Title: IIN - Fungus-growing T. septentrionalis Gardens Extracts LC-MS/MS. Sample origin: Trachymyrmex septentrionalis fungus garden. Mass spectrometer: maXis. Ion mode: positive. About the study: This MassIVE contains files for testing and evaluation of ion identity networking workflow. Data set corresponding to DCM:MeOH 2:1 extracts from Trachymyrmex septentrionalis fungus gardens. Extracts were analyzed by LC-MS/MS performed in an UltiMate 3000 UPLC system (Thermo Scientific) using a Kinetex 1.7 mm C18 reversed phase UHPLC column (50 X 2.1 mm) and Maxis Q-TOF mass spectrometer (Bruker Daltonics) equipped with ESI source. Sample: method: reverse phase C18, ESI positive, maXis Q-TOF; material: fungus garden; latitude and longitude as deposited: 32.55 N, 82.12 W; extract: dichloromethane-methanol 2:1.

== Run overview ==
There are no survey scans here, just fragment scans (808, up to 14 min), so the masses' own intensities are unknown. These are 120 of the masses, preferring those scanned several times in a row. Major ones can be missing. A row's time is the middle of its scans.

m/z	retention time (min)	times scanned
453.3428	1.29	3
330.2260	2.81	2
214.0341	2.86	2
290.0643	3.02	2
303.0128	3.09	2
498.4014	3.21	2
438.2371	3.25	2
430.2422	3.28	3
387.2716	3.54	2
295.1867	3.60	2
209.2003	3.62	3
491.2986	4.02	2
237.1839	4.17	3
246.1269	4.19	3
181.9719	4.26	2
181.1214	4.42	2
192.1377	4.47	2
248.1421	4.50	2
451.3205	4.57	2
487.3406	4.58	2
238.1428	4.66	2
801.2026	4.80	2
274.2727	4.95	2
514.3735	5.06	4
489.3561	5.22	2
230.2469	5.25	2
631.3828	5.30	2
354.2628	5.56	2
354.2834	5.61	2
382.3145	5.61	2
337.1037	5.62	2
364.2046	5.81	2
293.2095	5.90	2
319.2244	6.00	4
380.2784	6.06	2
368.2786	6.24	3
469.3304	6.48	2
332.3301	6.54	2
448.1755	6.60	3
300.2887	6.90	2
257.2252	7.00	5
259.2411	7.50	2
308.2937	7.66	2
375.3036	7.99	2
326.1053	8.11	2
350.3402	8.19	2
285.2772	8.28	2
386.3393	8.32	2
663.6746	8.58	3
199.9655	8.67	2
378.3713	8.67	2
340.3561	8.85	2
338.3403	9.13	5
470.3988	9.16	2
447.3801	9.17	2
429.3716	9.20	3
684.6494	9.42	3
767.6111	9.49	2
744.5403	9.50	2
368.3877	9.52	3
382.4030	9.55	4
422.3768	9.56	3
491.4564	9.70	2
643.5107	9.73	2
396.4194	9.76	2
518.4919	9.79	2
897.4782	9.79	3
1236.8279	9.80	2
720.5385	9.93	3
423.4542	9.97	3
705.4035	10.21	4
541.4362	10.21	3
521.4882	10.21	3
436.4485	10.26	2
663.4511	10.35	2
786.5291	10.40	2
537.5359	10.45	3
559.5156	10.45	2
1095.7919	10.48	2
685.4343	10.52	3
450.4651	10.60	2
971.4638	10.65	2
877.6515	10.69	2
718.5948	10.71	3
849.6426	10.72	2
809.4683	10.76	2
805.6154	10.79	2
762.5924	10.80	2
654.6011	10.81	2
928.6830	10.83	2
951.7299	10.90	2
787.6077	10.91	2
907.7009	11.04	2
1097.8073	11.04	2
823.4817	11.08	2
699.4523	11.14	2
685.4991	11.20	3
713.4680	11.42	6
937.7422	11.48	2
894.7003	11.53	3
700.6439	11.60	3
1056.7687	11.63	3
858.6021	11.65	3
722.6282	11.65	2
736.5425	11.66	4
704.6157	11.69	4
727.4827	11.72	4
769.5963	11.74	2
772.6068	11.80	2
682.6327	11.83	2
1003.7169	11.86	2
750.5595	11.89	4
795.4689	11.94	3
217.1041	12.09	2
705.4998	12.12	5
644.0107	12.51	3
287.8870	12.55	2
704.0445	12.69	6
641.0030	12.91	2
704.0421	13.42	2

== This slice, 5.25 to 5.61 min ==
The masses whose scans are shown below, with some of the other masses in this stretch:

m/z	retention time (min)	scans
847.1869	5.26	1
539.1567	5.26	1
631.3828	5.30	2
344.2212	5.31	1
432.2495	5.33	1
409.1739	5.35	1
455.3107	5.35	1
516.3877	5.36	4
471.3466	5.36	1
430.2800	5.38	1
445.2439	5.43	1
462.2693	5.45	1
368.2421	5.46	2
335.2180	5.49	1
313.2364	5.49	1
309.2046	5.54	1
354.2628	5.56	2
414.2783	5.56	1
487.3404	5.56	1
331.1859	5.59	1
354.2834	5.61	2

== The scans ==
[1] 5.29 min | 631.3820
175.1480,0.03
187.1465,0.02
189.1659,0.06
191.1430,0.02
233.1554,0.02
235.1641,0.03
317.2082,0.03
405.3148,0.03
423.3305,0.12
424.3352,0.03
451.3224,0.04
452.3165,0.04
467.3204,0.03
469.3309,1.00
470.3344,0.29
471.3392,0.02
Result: Tentative composition C36H55O9+. A better scan would help confirm this.
Peaks: 423.3305 C22H47O7+; 469.3309 C30H45O4+

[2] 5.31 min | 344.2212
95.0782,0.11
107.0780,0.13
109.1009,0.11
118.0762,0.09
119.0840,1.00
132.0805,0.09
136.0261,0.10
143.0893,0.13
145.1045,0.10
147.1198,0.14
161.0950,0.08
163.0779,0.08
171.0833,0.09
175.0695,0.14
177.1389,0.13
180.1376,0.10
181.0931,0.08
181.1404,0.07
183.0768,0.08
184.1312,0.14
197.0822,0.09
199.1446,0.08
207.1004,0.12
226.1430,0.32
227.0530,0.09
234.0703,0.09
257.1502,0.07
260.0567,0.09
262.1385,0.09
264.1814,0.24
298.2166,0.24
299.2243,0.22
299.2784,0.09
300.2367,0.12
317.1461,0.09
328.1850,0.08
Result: Likely formula C21H29NO3 ([M+H]+, ion C21H30NO3+). Some main peaks are unassigned, so the spectrum may be mixed.

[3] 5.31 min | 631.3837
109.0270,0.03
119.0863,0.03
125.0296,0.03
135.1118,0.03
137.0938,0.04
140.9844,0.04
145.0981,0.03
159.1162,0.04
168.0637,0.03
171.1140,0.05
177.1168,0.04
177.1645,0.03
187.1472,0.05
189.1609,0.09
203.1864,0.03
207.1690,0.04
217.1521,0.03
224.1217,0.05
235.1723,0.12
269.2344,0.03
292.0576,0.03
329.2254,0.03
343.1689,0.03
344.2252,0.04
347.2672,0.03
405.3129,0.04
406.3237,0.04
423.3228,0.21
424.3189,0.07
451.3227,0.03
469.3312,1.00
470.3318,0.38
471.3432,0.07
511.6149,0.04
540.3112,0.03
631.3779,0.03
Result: Tentative composition C36H55O9+. A better scan would help confirm this.
Peaks: 187.1472 C14H19+; 423.3228 C29H43O2+; 469.3312 C30H45O4+; 471.3432 C30H47O4+; 631.3779 C36H55O9+ precursor

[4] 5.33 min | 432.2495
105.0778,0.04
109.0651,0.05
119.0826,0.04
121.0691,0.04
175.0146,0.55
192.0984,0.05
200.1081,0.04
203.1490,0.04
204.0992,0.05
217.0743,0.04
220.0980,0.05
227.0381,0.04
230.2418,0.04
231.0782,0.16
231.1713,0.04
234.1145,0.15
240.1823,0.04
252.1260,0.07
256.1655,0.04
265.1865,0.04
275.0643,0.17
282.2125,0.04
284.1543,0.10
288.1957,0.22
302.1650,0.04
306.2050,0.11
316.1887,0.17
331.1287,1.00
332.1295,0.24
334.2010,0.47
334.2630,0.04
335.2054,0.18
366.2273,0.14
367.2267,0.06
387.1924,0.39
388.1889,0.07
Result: Precursor loses C2H7N to 387.1924. Tentative formulas, best first: C23H34N3O5+, score 0.11. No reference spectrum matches.

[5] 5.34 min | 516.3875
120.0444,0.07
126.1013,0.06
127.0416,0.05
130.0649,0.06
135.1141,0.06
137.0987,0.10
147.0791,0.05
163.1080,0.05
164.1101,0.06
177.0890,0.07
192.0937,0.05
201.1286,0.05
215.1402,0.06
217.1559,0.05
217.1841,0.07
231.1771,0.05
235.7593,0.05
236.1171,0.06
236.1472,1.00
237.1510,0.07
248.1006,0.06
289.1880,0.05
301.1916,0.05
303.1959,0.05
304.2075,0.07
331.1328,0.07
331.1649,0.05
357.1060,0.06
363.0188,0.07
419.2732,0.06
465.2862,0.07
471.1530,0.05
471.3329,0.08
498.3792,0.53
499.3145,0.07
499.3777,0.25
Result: Precursor loses H2O to 498.3792. Fragments with one fitting formula: 130.0649 C9H8N+. Tentative formulas, best first: C26H55NNaO7+, score 0.41. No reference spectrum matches.

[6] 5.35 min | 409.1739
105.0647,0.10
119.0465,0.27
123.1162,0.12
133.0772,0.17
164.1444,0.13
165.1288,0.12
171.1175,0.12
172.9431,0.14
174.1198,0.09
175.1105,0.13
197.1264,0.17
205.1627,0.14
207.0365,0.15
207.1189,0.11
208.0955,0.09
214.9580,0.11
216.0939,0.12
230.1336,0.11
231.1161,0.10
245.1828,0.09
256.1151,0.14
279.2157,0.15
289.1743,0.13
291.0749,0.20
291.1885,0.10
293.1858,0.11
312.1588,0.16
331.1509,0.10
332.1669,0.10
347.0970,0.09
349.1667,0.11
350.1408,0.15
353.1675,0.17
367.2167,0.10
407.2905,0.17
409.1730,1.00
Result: Tentative composition C21H26N2NaO5+. Another ion of the same compound would help confirm this.
Peaks: 105.0647 C3H9N2O2+; 119.0465 C6H8NaO+; 123.1162 C9H15+; 133.0772 C8H9N2+; 164.1444 C11H18N+; 171.1175 C13H15+; 197.1264 C8H18N2NaO2+; 207.0365 C7H8N2NaO4+; 256.1151 C10H19NNaO5+; 291.0749 C15H12N2NaO3+; 350.1408 C21H20NO4+; 409.1730 C21H26N2NaO5+ precursor

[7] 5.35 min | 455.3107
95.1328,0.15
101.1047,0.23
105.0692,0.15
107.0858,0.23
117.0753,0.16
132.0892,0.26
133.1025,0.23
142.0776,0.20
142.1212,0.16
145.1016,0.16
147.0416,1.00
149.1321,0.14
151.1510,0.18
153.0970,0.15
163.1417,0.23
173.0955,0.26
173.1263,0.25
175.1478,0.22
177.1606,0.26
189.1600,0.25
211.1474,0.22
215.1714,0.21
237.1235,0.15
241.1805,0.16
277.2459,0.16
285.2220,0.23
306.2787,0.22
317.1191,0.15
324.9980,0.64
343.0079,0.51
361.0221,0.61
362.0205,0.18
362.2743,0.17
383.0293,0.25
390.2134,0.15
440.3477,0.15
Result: Fragments with one fitting formula: 149.1321 C11H17+, 145.1016 C11H13+, 107.0858 C8H11+. No formula scored well. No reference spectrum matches.

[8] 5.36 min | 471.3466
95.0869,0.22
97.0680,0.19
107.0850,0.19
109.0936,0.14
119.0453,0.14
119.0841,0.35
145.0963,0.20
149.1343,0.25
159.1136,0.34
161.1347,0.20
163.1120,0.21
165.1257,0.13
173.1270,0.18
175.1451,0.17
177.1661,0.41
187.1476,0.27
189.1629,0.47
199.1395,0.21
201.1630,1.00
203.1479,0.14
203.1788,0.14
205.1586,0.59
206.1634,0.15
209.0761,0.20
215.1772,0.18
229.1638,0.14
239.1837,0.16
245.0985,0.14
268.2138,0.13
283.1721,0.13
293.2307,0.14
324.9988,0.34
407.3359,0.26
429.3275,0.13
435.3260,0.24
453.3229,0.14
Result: The ion is C30H47O4+. Some main peaks are unassigned, so the spectrum may be mixed.

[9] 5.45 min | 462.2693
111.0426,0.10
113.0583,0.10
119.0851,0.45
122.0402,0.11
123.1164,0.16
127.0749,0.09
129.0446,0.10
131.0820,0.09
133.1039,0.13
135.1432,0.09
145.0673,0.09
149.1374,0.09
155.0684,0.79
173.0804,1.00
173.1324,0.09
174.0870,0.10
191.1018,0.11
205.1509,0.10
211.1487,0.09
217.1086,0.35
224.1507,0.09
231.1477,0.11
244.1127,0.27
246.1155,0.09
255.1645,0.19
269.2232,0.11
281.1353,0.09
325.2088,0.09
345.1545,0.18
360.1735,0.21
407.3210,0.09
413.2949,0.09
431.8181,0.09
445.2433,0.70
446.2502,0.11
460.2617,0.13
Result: Precursor loses NH3 to 445.2433. Fragments with one fitting formula: 173.1324 C13H17+, 123.1164 C9H15+. No formula scored well. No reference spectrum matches.

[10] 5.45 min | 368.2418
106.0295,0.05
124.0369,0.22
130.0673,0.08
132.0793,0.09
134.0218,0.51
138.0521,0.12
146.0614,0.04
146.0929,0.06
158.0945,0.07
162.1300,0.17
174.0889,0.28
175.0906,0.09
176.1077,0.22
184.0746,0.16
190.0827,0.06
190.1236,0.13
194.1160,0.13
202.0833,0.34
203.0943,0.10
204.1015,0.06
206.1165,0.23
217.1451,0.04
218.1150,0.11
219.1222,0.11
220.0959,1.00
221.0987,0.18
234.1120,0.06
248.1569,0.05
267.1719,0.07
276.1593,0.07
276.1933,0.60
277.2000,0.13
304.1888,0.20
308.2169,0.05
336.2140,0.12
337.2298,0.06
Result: Tentative composition C20H34NO5+.
Chance of each structure for C20H33NO5 [M+H]+: COC(CN(C)CC1C(=O)OC2CC3(C)CCCC(C)C34OC4C21)OC, p=0.29; COC(CN(C)CC1C(=O)OC2CC3(C)CCCC4(CO4)C3CC21)OC, p=0.08; not listed, p=0.63
Peaks: 106.0295 C6H4NO+; 132.0793 C9H10N+; 176.1077 C11H14NO+; 190.1236 C12H16NO+; 194.1160 C11H16NO2+; 206.1165 C12H16NO2+; 217.1451 C11H21O4+; 219.1222 C10H19O5+; 267.1719 C19H23O+; 277.2000 C14H29O5+ (loss of C6H5N); 304.1888 C18H26NO3+; 336.2140 C19H30NO4+ (loss of CH4O)

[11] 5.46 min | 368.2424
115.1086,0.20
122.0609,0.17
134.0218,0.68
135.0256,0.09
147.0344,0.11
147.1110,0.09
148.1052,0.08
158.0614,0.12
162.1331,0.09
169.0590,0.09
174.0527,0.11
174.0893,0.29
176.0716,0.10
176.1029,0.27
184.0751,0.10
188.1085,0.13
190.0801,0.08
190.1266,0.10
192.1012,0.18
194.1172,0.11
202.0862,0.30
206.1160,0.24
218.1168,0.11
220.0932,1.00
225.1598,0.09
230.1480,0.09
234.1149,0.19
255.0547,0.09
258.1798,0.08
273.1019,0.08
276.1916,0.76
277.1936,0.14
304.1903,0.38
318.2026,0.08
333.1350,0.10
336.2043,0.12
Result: Tentative composition C20H34NO5+.
Peaks: 122.0609 C7H8NO+; 176.0716 C10H10NO2+; 184.0751 C12H10NO+; 188.1085 C12H14NO+; 192.1012 C11H14NO2+; 194.1172 C11H16NO2+; 202.0862 C12H12NO2+; 206.1160 C12H16NO2+; 304.1903 C18H26NO3+

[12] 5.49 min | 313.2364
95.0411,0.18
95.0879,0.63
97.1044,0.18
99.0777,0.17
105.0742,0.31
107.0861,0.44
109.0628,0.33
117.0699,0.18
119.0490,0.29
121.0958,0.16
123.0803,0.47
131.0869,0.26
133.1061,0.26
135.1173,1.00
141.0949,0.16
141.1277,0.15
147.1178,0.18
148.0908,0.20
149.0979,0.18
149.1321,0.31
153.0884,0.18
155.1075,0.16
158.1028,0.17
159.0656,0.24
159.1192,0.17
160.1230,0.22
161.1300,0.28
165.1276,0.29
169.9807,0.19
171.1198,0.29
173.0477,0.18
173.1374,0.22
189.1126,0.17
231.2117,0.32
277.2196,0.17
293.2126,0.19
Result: Tentative composition C18H33O4+. Some main peaks are unassigned, so the spectrum may be mixed.

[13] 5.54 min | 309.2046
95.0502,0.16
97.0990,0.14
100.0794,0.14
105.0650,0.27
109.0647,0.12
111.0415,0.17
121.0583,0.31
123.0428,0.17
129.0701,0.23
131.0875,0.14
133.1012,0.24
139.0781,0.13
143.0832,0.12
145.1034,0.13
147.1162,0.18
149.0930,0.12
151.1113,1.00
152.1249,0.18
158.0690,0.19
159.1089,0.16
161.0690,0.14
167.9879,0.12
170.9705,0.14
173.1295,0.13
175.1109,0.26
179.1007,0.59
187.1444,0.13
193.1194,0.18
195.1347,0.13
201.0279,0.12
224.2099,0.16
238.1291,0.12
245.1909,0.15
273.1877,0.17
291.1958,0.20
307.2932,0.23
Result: Tentative composition C18H29O4+. Some main peaks are unassigned, so the spectrum may be mixed.

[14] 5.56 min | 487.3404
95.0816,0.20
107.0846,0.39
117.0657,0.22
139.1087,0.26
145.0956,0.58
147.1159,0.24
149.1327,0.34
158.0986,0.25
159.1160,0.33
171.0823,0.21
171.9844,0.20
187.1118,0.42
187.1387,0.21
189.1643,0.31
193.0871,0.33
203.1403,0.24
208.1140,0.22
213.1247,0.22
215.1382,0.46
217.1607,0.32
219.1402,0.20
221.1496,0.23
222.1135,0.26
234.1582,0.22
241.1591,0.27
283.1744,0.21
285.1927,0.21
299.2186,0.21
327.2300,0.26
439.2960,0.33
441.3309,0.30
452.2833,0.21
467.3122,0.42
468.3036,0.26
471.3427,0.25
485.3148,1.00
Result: Tentative composition C30H47O5+. Some main peaks are unassigned, so the spectrum may be mixed.

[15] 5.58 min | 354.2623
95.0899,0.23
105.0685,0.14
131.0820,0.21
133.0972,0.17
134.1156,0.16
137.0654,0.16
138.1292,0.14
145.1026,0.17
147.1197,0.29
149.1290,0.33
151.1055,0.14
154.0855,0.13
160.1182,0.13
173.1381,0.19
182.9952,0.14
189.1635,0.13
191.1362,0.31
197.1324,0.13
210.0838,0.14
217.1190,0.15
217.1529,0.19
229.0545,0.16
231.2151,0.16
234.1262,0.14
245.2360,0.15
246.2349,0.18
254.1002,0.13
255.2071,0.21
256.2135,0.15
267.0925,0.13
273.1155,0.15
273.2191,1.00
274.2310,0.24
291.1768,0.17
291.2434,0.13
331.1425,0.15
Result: Tentative composition C20H36NO4+. Some main peaks are unassigned, so the spectrum may be mixed.

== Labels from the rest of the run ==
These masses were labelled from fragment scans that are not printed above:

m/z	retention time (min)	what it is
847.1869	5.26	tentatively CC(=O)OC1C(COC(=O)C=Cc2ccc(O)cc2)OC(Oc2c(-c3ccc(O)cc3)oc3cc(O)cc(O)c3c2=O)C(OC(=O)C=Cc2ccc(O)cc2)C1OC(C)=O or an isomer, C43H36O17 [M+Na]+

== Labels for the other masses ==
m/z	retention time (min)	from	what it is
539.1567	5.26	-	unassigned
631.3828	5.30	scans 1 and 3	tentatively C36H55O9+
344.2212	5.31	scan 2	probably C21H29NO3 [M+H]+ (the spectrum may be mixed)
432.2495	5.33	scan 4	unassigned
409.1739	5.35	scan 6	tentatively C21H26N2NaO5+
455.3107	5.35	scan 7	unassigned
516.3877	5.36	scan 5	unassigned
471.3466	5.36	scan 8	probably C30H47O4+ (the spectrum may be mixed)
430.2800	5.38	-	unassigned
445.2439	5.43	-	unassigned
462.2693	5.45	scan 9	unassigned
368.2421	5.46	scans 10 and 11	tentatively C20H34NO5+
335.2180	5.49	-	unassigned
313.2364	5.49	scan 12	tentatively C18H33O4+ (the spectrum may be mixed)
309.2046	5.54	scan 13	tentatively C18H29O4+ (the spectrum may be mixed)
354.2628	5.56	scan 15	tentatively C20H36NO4+ (the spectrum may be mixed)
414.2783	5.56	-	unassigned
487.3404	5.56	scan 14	tentatively C30H47O5+ (the spectrum may be mixed)
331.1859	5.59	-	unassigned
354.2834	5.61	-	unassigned